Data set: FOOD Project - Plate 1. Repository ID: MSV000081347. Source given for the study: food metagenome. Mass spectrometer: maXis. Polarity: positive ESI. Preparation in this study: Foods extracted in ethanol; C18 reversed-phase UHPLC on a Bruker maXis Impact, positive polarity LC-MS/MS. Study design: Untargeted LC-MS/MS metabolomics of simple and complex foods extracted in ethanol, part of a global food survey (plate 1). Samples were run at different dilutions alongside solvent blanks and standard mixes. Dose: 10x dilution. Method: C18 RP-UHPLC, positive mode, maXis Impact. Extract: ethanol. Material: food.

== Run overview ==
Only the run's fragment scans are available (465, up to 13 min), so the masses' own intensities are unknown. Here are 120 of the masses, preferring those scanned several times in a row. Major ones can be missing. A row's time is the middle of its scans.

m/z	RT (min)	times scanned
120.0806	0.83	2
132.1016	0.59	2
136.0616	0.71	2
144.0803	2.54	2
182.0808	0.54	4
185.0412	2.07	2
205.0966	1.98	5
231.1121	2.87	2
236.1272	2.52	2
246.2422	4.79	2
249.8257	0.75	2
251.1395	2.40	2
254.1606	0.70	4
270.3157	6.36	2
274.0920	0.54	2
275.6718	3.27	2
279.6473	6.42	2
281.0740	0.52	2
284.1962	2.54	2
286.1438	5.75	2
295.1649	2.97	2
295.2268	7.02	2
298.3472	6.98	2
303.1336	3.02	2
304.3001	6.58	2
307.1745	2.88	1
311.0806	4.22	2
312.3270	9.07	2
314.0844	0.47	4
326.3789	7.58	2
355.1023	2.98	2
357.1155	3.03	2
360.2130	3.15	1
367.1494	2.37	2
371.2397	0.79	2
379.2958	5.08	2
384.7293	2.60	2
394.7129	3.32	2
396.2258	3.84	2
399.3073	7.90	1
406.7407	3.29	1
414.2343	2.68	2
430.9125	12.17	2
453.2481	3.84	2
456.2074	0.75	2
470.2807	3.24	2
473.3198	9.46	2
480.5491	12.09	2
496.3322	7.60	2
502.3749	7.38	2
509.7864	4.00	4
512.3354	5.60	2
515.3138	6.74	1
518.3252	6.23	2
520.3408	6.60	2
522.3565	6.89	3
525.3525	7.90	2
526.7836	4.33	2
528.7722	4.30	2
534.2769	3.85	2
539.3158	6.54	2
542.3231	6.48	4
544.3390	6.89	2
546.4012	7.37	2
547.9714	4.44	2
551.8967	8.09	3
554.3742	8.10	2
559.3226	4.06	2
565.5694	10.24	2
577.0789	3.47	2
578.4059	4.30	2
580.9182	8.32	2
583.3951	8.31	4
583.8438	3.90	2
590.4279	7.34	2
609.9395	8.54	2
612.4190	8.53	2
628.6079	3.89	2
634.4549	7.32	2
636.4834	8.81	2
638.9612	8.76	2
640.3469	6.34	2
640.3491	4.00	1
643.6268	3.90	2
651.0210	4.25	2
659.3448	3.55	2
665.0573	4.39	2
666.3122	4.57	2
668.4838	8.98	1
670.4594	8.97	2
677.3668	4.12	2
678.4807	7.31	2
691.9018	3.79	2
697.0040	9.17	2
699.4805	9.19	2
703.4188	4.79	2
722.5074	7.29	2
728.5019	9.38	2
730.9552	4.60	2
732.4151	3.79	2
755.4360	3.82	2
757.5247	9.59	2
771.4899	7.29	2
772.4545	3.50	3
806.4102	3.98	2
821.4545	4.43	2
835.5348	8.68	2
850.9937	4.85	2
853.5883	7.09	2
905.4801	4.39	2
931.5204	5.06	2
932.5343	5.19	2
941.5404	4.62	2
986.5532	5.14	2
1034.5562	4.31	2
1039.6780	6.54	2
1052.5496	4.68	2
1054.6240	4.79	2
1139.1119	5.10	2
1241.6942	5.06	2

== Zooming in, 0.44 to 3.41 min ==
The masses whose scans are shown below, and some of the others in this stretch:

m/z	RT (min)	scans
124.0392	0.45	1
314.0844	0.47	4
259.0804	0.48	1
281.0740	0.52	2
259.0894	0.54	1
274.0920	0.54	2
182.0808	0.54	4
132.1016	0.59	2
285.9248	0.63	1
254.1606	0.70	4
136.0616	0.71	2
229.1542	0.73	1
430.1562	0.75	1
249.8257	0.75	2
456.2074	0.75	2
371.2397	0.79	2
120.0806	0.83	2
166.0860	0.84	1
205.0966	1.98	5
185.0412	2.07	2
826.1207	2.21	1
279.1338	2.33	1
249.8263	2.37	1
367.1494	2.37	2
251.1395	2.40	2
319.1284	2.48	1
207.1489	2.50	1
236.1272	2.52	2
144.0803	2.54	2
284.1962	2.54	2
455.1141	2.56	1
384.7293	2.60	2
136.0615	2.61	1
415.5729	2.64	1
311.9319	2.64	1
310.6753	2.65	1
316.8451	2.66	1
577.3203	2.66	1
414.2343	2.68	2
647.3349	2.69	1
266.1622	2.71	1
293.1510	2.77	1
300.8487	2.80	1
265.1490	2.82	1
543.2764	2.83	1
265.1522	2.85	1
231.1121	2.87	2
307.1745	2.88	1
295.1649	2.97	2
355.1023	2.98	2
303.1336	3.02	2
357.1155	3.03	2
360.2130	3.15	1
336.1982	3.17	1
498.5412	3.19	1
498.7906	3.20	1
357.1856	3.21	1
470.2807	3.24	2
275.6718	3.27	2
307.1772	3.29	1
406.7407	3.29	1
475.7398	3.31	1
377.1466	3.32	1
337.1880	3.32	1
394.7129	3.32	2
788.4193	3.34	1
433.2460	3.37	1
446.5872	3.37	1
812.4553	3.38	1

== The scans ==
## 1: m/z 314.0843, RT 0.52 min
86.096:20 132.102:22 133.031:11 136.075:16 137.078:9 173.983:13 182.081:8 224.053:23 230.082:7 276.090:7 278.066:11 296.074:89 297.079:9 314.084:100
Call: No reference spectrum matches. No formula scored well. Losses from the precursor: H2O to 296.074. Fragments with one fitting formula: 86.096 C5H12N+. Possible markers: 86.096 (leucine or isoleucine immonium).

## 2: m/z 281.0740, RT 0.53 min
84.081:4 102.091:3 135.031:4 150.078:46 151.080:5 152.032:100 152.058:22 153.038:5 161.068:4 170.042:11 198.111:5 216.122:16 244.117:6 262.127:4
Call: Ion formula C10H14N2NaO6+; adduct and structure open. Another ion of the same compound would help confirm this.
Annotated peaks: 150.078: C8H10N2O+•; 152.032: C5H7NNaO3+ (C5H7NO3 lost); 152.058: C7H8N2O2+•; 161.068: C7H10N2NaO+ (C3H4O5 lost); 170.042: C5H9NNaO4+ (C5H5NO2 lost)

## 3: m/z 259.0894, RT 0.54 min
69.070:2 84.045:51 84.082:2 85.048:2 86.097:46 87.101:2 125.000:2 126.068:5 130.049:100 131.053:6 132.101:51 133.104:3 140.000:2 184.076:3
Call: The ion at 130.049 would be the monomer if this is a proton-bound dimer. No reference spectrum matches. Candidate ion formulas, none certain: C8H16N2NaO6+ 0.09. Fragments with one fitting formula: 130.049 C5H8NO3+, 84.045 C4H6NO+. Possible markers: 84.045 (glutamate or glutamine fragment).

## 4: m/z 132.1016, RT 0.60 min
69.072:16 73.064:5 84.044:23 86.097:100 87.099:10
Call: Likely formula C6H13NO2 ([M+H]+, ion C6H14NO2+). Class: Carboxylic acids and derivatives.
Annotated peaks: 73.064: C4H9O+ (C2H5NO lost); 84.044: C4H6NO+; 86.097: C5H12N+ (CH2O2 lost)
Possible structures for C6H13NO2 [M+H]+ (probability): 27% Isoleucine, CCC(C)C(N)C(=O)O; 8% Leucine, CC(C)CC(N)C(=O)O; 5% Norleucine, CCCCC(N)C(=O)O; 60% none of these

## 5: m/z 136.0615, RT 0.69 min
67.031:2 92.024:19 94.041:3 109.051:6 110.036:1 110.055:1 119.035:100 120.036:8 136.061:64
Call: Ion formula C5H6N5+; adduct and structure open.
Annotated peaks: 92.024: C4H2N3+ (CH4N2 lost); 109.051: C4H5N4+ (HCN lost); 119.035: C5H3N4+ (NH3 lost); 136.061: C5H6N5+ precursor

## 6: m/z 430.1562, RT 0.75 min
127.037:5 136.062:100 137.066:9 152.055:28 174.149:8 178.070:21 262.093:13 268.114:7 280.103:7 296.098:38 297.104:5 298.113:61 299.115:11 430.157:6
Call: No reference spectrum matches. No formula scored well. Losses from the precursor: C5H8O4 to 298.113.

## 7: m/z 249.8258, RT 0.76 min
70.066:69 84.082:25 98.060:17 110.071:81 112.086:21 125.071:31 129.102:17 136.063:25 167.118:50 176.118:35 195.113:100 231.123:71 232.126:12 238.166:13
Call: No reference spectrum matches. No formula scored well.

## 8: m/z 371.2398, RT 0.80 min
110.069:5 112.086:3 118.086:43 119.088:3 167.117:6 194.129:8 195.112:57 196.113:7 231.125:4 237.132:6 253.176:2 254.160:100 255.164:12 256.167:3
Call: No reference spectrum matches. No formula scored well. Fragments with one fitting formula: 118.086 C5H12NO2+.

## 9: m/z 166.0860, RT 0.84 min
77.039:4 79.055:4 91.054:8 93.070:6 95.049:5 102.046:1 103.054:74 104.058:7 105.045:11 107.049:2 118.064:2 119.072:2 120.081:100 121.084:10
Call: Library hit: Phenylalanine; C9H11NO2; [M+H]+; NC(Cc1ccccc1)C(=O)O. Class: Carboxylic acids and derivatives.
Annotated peaks: 79.055: C6H7+ (C3H5NO2 lost); 91.054: C7H7+ benzyl/tropylium; 93.070: C7H9+ (C2H3NO2 lost); 95.049: C6H7O+ (C3H5NO lost); 103.054: C8H7+ (CH5NO2 lost); 118.064: C8H8N+ (CH4O2 lost); 120.081: C8H10N+ phenylalanine immonium

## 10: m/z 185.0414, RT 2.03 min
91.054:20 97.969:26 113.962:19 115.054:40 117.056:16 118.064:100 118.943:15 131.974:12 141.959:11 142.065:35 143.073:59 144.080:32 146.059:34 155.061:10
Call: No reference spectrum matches. No formula scored well.

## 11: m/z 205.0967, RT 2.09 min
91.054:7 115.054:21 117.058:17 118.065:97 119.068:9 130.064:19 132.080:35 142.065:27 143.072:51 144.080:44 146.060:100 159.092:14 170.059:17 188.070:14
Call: Tryptophan, C11H12N2O2, [M+H]+, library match (level 2). SMILES NC(Cc1c[nH]c2ccccc12)C(=O)O. Compound class: Organoheterocyclic compounds / Indoles and derivatives.
Annotated peaks: 91.054: C7H7+ (C4H6N2O2 lost); 115.054: C9H7+ (C2H6N2O2 lost); 117.058: C8H7N+•; 118.065: C8H8N+ (C3H5NO2 lost); 130.064: C9H8N+ indolylmethyl (quinolinium); 132.080: C9H10N+ (C2H3NO2 lost); 142.065: C10H8N+ (CH5NO2 lost); 143.072: C10H9N+•; 144.080: C10H10N+ (CH3NO2 lost); 146.060: C9H8NO+ (C2H5NO lost); 159.092: C10H11N2+ tryptophan immonium; 170.059: C11H8NO+ (H2O + NH3 lost); 188.070: C11H10NO2+ (NH3 lost)

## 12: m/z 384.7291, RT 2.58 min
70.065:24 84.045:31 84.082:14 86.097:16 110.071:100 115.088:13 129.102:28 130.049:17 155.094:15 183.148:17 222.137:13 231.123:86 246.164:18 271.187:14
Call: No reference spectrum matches. No formula scored well. Fragments with one fitting formula: 130.049 C5H8NO3+, 86.097 C5H12N+, 84.082 C5H10N+, 84.045 C4H6NO+, 70.065 C4H8N+. Possible markers: 86.097 (leucine or isoleucine immonium), 84.045 (glutamate or glutamine fragment), 70.065 (proline immonium).

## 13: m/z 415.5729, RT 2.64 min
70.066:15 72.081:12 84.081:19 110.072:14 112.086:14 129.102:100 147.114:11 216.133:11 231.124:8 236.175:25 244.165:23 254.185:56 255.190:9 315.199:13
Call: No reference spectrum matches. No formula scored well. Fragments with one fitting formula: 84.081 C5H10N+, 72.081 C4H10N+. Possible markers: 84.081 (lysine or pipecolate immonium).

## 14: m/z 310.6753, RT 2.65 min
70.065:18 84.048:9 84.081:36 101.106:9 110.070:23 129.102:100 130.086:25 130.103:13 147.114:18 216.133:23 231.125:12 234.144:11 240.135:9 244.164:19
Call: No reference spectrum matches. No formula scored well. Fragments with one fitting formula: 84.081 C5H10N+, 70.065 C4H8N+. Possible markers: 84.081 (lysine or pipecolate immonium), 70.065 (proline immonium).

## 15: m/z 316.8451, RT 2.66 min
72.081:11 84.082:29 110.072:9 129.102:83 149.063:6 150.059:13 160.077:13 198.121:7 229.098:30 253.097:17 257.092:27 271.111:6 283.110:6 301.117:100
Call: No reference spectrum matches. No formula scored well. Fragments with one fitting formula: 84.082 C5H10N+, 72.081 C4H10N+. Possible markers: 84.082 (lysine or pipecolate immonium).

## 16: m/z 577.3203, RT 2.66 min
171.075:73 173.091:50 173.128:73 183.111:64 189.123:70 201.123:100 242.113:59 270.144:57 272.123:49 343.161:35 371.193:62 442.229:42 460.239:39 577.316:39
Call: Likely CC(NC(=O)C(NC(=O)C(CO)NC(=O)C(NC(=O)C(N)C(C)C)C(C)O)C(C)O)C(=O)NC(C(=O)O)C(C)C or a close isomer (C24H44N6O10, [M+H]+). Class: Carboxylic acids and derivatives.
Annotated peaks: 171.075: C5H9N5O2+•; 173.091: C7H13N2O3+; 173.128: C8H17N2O2+; 189.123: C8H17N2O3+; 201.123: C9H17N2O3+; 242.113: C10H16N3O4+; 270.144: C12H20N3O4+; 272.123: C11H18N3O5+; 442.229: C19H32N5O7+ (C5H13NO3 lost); 460.239: C19H34N5O8+ (C5H11NO2 lost); 577.316: C24H45N6O10+ precursor

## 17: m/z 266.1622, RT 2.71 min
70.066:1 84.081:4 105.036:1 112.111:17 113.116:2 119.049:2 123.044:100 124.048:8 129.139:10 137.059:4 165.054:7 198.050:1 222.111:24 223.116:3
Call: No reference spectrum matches. Candidate ion formulas, none certain: C12H20N5O2+ 0.14. Fragments with one fitting formula: 129.139 C7H17N2+, 112.111 C7H14N+.

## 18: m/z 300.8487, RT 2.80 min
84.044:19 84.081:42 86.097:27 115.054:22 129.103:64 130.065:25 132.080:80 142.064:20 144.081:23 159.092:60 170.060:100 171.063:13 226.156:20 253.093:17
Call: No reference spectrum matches. No formula scored well. Fragments with one fitting formula: 86.097 C5H12N+, 84.081 C5H10N+, 84.044 C4H6NO+. Possible markers: 86.097 (leucine or isoleucine immonium), 84.081 (lysine or pipecolate immonium), 84.044 (glutamate or glutamine fragment).

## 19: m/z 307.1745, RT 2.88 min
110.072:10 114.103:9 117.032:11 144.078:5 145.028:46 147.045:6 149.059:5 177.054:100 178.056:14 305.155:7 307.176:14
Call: Likely Feruloyl agmatine, COc1cc(C=CC(=O)NCCCCNC(=N)N)ccc1O (C15H22N4O3, [M+H]+). Class: Cinnamic acids and derivatives.
Annotated peaks: 110.072: C5H8N3+ (C10H15NO3 lost); 114.103: C5H12N3+ (C10H11NO3 lost); 145.028: C9H5O2+ (C6H18N4O lost); 147.045: C9H7O2+ coumaroyl acylium; 177.054: C10H9O3+ feruloyl acylium; 307.176: C15H23N4O3+ precursor
Possible structures for C15H22N4O3 [M+H]+ (probability): 85% Feruloyl agmatine, COc1cc(C=CC(=O)NCCCCNC(=N)N)ccc1O; 15% none of these

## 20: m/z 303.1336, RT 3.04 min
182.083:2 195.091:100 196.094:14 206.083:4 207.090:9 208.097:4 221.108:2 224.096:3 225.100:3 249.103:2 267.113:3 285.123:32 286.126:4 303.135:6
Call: Tentatively Aspergillspin B, OCC(O)C(O)CC(O)c1nccc2c1[nH]c1ccccc12 (C16H18N2O4, [M+H]+). Class: Harmala alkaloids.
Annotated peaks: 195.091: C13H11N2+ (C3H8O4 lost); 207.090: C14H11N2+; 208.097: C11H14NO3+ (C5H5NO lost); 285.123: C16H17N2O3+ (H2O lost); 303.135: C16H19N2O4+ precursor
Possible structures for C16H18N2O4 [M+H]+ (probability): 63% Aspergillspin B, OCC(O)C(O)CC(O)c1nccc2c1[nH]c1ccccc12; 37% none of these

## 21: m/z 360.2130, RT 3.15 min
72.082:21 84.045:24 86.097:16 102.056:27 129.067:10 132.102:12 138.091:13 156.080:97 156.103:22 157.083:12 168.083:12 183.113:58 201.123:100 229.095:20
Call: Tentatively Glu-Val-Leu, CC(C)CC(NC(=O)C(NC(=O)C(N)CCC(=O)O)C(C)C)C(=O)O or a related isomer (C16H29N3O6, [M+H]+).
Annotated peaks: 72.082: C4H10N+; 84.045: C4H6NO+; 86.097: C5H12N+; 102.056: C4H8NO2+; 129.067: C5H9N2O2+; 132.102: C6H14NO2+; 138.091: C8H12NO+; 156.080: C11H10N+; 156.103: C8H14NO2+; 183.113: C9H15N2O2+ (C7H15NO4 lost); 201.123: C9H17N2O3+ (C7H13NO3 lost); 229.095: C13H13N2O2+
Possible structures for C16H29N3O6 [M+H]+ (probability): 32% Glu-Val-Leu, CC(C)CC(NC(=O)C(NC(=O)C(N)CCC(=O)O)C(C)C)C(=O)O; 11% Glu-Val-Ile, CCC(C)C(NC(=O)C(NC(=O)C(N)CCC(=O)O)C(C)C)C(=O)O; 57% none of these

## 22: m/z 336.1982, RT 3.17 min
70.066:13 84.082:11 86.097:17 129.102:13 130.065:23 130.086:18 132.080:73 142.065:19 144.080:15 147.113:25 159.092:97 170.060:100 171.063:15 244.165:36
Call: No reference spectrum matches. No formula scored well. Fragments with one fitting formula: 144.080 C10H10N+, 132.080 C9H10N+, 130.065 C9H8N+, 86.097 C5H12N+, 84.082 C5H10N+, 70.066 C4H8N+. Possible markers: 130.065 (indole methylene), 86.097 (leucine or isoleucine immonium).

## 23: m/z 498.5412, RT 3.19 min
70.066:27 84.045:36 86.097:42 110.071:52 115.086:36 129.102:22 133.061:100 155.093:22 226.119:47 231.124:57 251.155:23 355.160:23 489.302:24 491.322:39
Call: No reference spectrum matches. No formula scored well. Fragments with one fitting formula: 115.086 C5H11N2O+, 86.097 C5H12N+, 84.045 C4H6NO+, 70.066 C4H8N+. Possible markers: 86.097 (leucine or isoleucine immonium), 84.045 (glutamate or glutamine fragment), 70.066 (proline immonium).

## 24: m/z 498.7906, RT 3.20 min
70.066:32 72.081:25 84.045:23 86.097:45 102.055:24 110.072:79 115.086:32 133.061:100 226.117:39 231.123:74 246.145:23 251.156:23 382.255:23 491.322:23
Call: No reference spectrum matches. No formula scored well. Fragments with one fitting formula: 115.086 C5H11N2O+, 102.055 C4H8NO2+, 86.097 C5H12N+, 84.045 C4H6NO+, 72.081 C4H10N+. Possible markers: 86.097 (leucine or isoleucine immonium), 84.045 (glutamate or glutamine fragment).

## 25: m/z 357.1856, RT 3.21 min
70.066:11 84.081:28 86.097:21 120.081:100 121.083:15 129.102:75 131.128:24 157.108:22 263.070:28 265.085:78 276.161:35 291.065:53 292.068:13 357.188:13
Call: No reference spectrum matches. No formula scored well. Fragments with one fitting formula: 131.128 C5H15N4+, 120.081 C8H10N+, 86.097 C5H12N+, 84.081 C5H10N+, 70.066 C4H8N+. Possible markers: 120.081 (phenylalanine immonium), 86.097 (leucine or isoleucine immonium), 84.081 (lysine or pipecolate immonium).

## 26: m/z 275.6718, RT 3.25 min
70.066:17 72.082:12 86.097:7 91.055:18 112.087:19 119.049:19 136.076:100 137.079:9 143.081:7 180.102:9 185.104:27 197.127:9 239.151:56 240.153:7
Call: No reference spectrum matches. No formula scored well. Fragments with one fitting formula: 72.082 C4H10N+, 70.066 C4H8N+. Possible markers: 70.066 (proline immonium).

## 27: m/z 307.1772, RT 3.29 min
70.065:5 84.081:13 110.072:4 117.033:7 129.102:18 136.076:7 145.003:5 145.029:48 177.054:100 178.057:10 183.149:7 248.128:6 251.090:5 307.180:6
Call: Likely Feruloyl agmatine, COc1cc(C=CC(=O)NCCCCNC(=N)N)ccc1O (C15H22N4O3, [M+H]+). Class: Cinnamic acids and derivatives.
Annotated peaks: 70.065: C4H8N+; 84.081: C5H10N+; 117.033: C8H5O+ (C7H18N4O2 lost); 129.102: C6H13N2O+ (C9H10N2O2 lost); 136.076: C8H10NO+ (C7H13N3O2 lost); 145.029: C9H5O2+ (C6H18N4O lost); 177.054: C10H9O3+ feruloyl acylium; 183.149: C10H19N2O+ (C5H4N2O2 lost); 248.128: C14H18NO3+ (CH5N3 lost)
Possible structures for C15H22N4O3 [M+H]+ (probability): 82% Feruloyl agmatine, COc1cc(C=CC(=O)NCCCCNC(=N)N)ccc1O; 18% none of these

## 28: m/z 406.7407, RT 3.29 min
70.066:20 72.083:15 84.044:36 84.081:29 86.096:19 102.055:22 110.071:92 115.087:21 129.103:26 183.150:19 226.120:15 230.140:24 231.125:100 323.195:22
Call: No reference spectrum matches. No formula scored well. Fragments with one fitting formula: 129.103 C6H13N2O+, 115.087 C5H11N2O+, 102.055 C4H8NO2+, 86.096 C5H12N+, 84.081 C5H10N+, 84.044 C4H6NO+, 70.066 C4H8N+. Possible markers: 86.096 (leucine or isoleucine immonium), 84.081 (lysine or pipecolate immonium), 84.044 (glutamate or glutamine fragment).

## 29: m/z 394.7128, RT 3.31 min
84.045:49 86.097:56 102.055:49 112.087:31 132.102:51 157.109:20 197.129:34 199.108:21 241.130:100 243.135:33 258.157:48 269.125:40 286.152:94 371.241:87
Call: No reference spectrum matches. No formula scored well. Fragments with one fitting formula: 102.055 C4H8NO2+, 86.097 C5H12N+, 84.045 C4H6NO+. Possible markers: 86.097 (leucine or isoleucine immonium), 84.045 (glutamate or glutamine fragment).

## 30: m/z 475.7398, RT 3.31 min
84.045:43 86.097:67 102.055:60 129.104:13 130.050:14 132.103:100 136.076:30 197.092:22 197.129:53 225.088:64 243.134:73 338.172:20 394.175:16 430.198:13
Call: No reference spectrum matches. No formula scored well. Fragments with one fitting formula: 132.103 C6H14NO2+, 130.050 C5H8NO3+, 102.055 C4H8NO2+, 86.097 C5H12N+, 84.045 C4H6NO+. Possible markers: 86.097 (leucine or isoleucine immonium), 84.045 (glutamate or glutamine fragment).

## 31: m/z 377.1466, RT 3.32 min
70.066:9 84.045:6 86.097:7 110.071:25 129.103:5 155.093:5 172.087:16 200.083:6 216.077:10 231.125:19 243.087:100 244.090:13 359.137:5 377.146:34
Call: Likely Riboflavin, Cc1cc2nc3c(=O)[nH]c(=O)nc-3n(CC(O)C(O)C(O)CO)c2cc1C (C17H20N4O6, [M+H]+). Class: Pteridines and derivatives.
Annotated peaks: 84.045: C4H6NO+; 86.097: C5H12N+; 110.071: C5H8N3+; 129.103: C6H13N2O+; 155.093: C6H11N4O+; 172.087: C10H10N3+; 216.077: C11H10N3O2+ (C6H11NO4 lost); 231.125: C12H15N4O+ (C5H6O5 lost); 359.137: C17H19N4O5+ (H2O lost); 377.146: C17H21N4O6+ precursor
Possible structures for C17H20N4O6 [M+H]+ (probability): 79% Riboflavin, Cc1cc2nc3c(=O)[nH]c(=O)nc-3n(CC(O)C(O)C(O)CO)c2cc1C; 5% Cc1cc2nc(-c3nnco3)c(=O)n(CC(O)C(O)C(O)CO)c2cc1C; 4% Cc1cc2nc3[nH]c(=O)n(CC(O)C(O)C(O)CO)c(=O)c3nc2cc1C; 12% none of these

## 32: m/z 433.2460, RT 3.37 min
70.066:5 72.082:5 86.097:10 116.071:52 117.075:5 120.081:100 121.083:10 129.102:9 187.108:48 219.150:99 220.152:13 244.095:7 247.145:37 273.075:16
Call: Likely CC(NC(=O)C(NC(=O)C(N)Cc1ccccc1)C(C)C)C(=O)N1CCCC1C(=O)O or a close isomer (C22H32N4O5, [M+H]+). Class: Polypeptides.
Annotated peaks: 70.066: C4H8N+; 86.097: C5H12N+; 116.071: C5H10NO2+; 120.081: C8H10N+; 129.102: C6H13N2O+; 187.108: C8H15N2O3+; 219.150: C13H19N2O+; 247.145: C14H19N2O2+ (C8H14N2O3 lost); 273.075: C15H13O5+ (C7H20N4 lost)

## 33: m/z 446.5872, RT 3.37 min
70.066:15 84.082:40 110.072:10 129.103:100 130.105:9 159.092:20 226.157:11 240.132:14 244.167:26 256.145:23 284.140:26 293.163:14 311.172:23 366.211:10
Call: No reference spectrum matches. No formula scored well. Fragments with one fitting formula: 84.082 C5H10N+, 70.066 C4H8N+. Possible markers: 84.082 (lysine or pipecolate immonium).

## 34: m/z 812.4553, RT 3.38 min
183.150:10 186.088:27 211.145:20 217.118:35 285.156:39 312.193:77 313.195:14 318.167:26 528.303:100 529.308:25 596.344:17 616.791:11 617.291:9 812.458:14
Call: Likely formula C36H61N9O12 ([M+H]+, ion C36H62N9O12+).
Annotated peaks: 183.150: C10H19N2O+; 186.088: C7H12N3O3+; 211.145: C11H19N2O2+; 812.458: C36H62N9O12+ precursor

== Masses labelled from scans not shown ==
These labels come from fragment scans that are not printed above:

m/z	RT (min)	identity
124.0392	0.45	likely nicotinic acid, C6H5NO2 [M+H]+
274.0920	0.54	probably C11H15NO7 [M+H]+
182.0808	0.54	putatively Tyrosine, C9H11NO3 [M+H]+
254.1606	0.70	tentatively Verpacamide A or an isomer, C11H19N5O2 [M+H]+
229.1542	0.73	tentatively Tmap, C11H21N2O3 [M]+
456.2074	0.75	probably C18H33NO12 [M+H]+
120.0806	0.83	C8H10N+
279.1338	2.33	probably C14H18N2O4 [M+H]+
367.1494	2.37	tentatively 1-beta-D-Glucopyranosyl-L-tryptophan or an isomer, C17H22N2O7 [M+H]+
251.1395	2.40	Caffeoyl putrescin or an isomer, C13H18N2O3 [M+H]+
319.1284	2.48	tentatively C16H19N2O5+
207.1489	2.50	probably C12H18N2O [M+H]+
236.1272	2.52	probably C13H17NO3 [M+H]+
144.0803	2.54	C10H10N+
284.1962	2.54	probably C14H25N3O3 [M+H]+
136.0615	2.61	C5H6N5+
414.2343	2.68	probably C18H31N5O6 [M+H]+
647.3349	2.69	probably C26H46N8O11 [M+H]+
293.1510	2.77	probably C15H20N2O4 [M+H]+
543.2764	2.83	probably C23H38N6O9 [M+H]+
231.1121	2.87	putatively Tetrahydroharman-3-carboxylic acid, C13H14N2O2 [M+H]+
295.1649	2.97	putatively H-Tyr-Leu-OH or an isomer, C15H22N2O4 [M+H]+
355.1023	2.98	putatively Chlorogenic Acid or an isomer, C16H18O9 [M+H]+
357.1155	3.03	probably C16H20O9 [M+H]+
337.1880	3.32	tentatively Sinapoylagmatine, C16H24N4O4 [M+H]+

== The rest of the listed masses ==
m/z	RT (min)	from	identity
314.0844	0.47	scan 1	unknown
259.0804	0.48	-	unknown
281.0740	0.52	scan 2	probably C10H14N2NaO6+
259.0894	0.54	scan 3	unknown
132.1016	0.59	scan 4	probably C6H13NO2 [M+H]+
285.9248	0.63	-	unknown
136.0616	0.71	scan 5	C5H6N5+
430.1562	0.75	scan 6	unknown
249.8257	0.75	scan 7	unknown
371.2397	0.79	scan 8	unknown
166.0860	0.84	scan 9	putatively Phenylalanine, C9H11NO2 [M+H]+
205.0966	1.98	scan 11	putatively Tryptophan, C11H12N2O2 [M+H]+
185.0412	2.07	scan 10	unknown
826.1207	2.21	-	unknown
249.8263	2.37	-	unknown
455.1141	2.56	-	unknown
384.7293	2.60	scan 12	unknown
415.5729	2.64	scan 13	unknown
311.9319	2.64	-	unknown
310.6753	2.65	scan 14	unknown
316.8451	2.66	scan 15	unknown
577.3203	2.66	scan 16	likely CC(NC(=O)C(NC(=O)C(CO)NC(=O)C(NC(=O)C(N)C(C)C)C(C)O)C(C)O)C(=O)NC(C(=O)O)C(C)C or an isomer, C24H44N6O10 [M+H]+
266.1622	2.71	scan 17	unknown
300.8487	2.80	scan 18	unknown
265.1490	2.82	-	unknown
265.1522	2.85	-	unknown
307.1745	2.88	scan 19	likely Feruloyl agmatine, C15H22N4O3 [M+H]+
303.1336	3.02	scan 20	tentatively Aspergillspin B, C16H18N2O4 [M+H]+
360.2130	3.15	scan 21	tentatively Glu-Val-Leu or an isomer, C16H29N3O6 [M+H]+
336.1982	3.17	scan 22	unknown
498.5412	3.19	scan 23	unknown
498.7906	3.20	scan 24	unknown
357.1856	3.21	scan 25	unknown
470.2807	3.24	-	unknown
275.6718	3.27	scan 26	unknown
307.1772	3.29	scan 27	likely Feruloyl agmatine, C15H22N4O3 [M+H]+
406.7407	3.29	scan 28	unknown
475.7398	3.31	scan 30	unknown
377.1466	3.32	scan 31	likely Riboflavin, C17H20N4O6 [M+H]+
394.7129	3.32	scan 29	unknown
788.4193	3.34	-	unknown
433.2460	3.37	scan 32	likely CC(NC(=O)C(NC(=O)C(N)Cc1ccccc1)C(C)C)C(=O)N1CCCC1C(=O)O or an isomer, C22H32N4O5 [M+H]+
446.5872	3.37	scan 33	unknown
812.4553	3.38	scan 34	probably C36H61N9O12 [M+H]+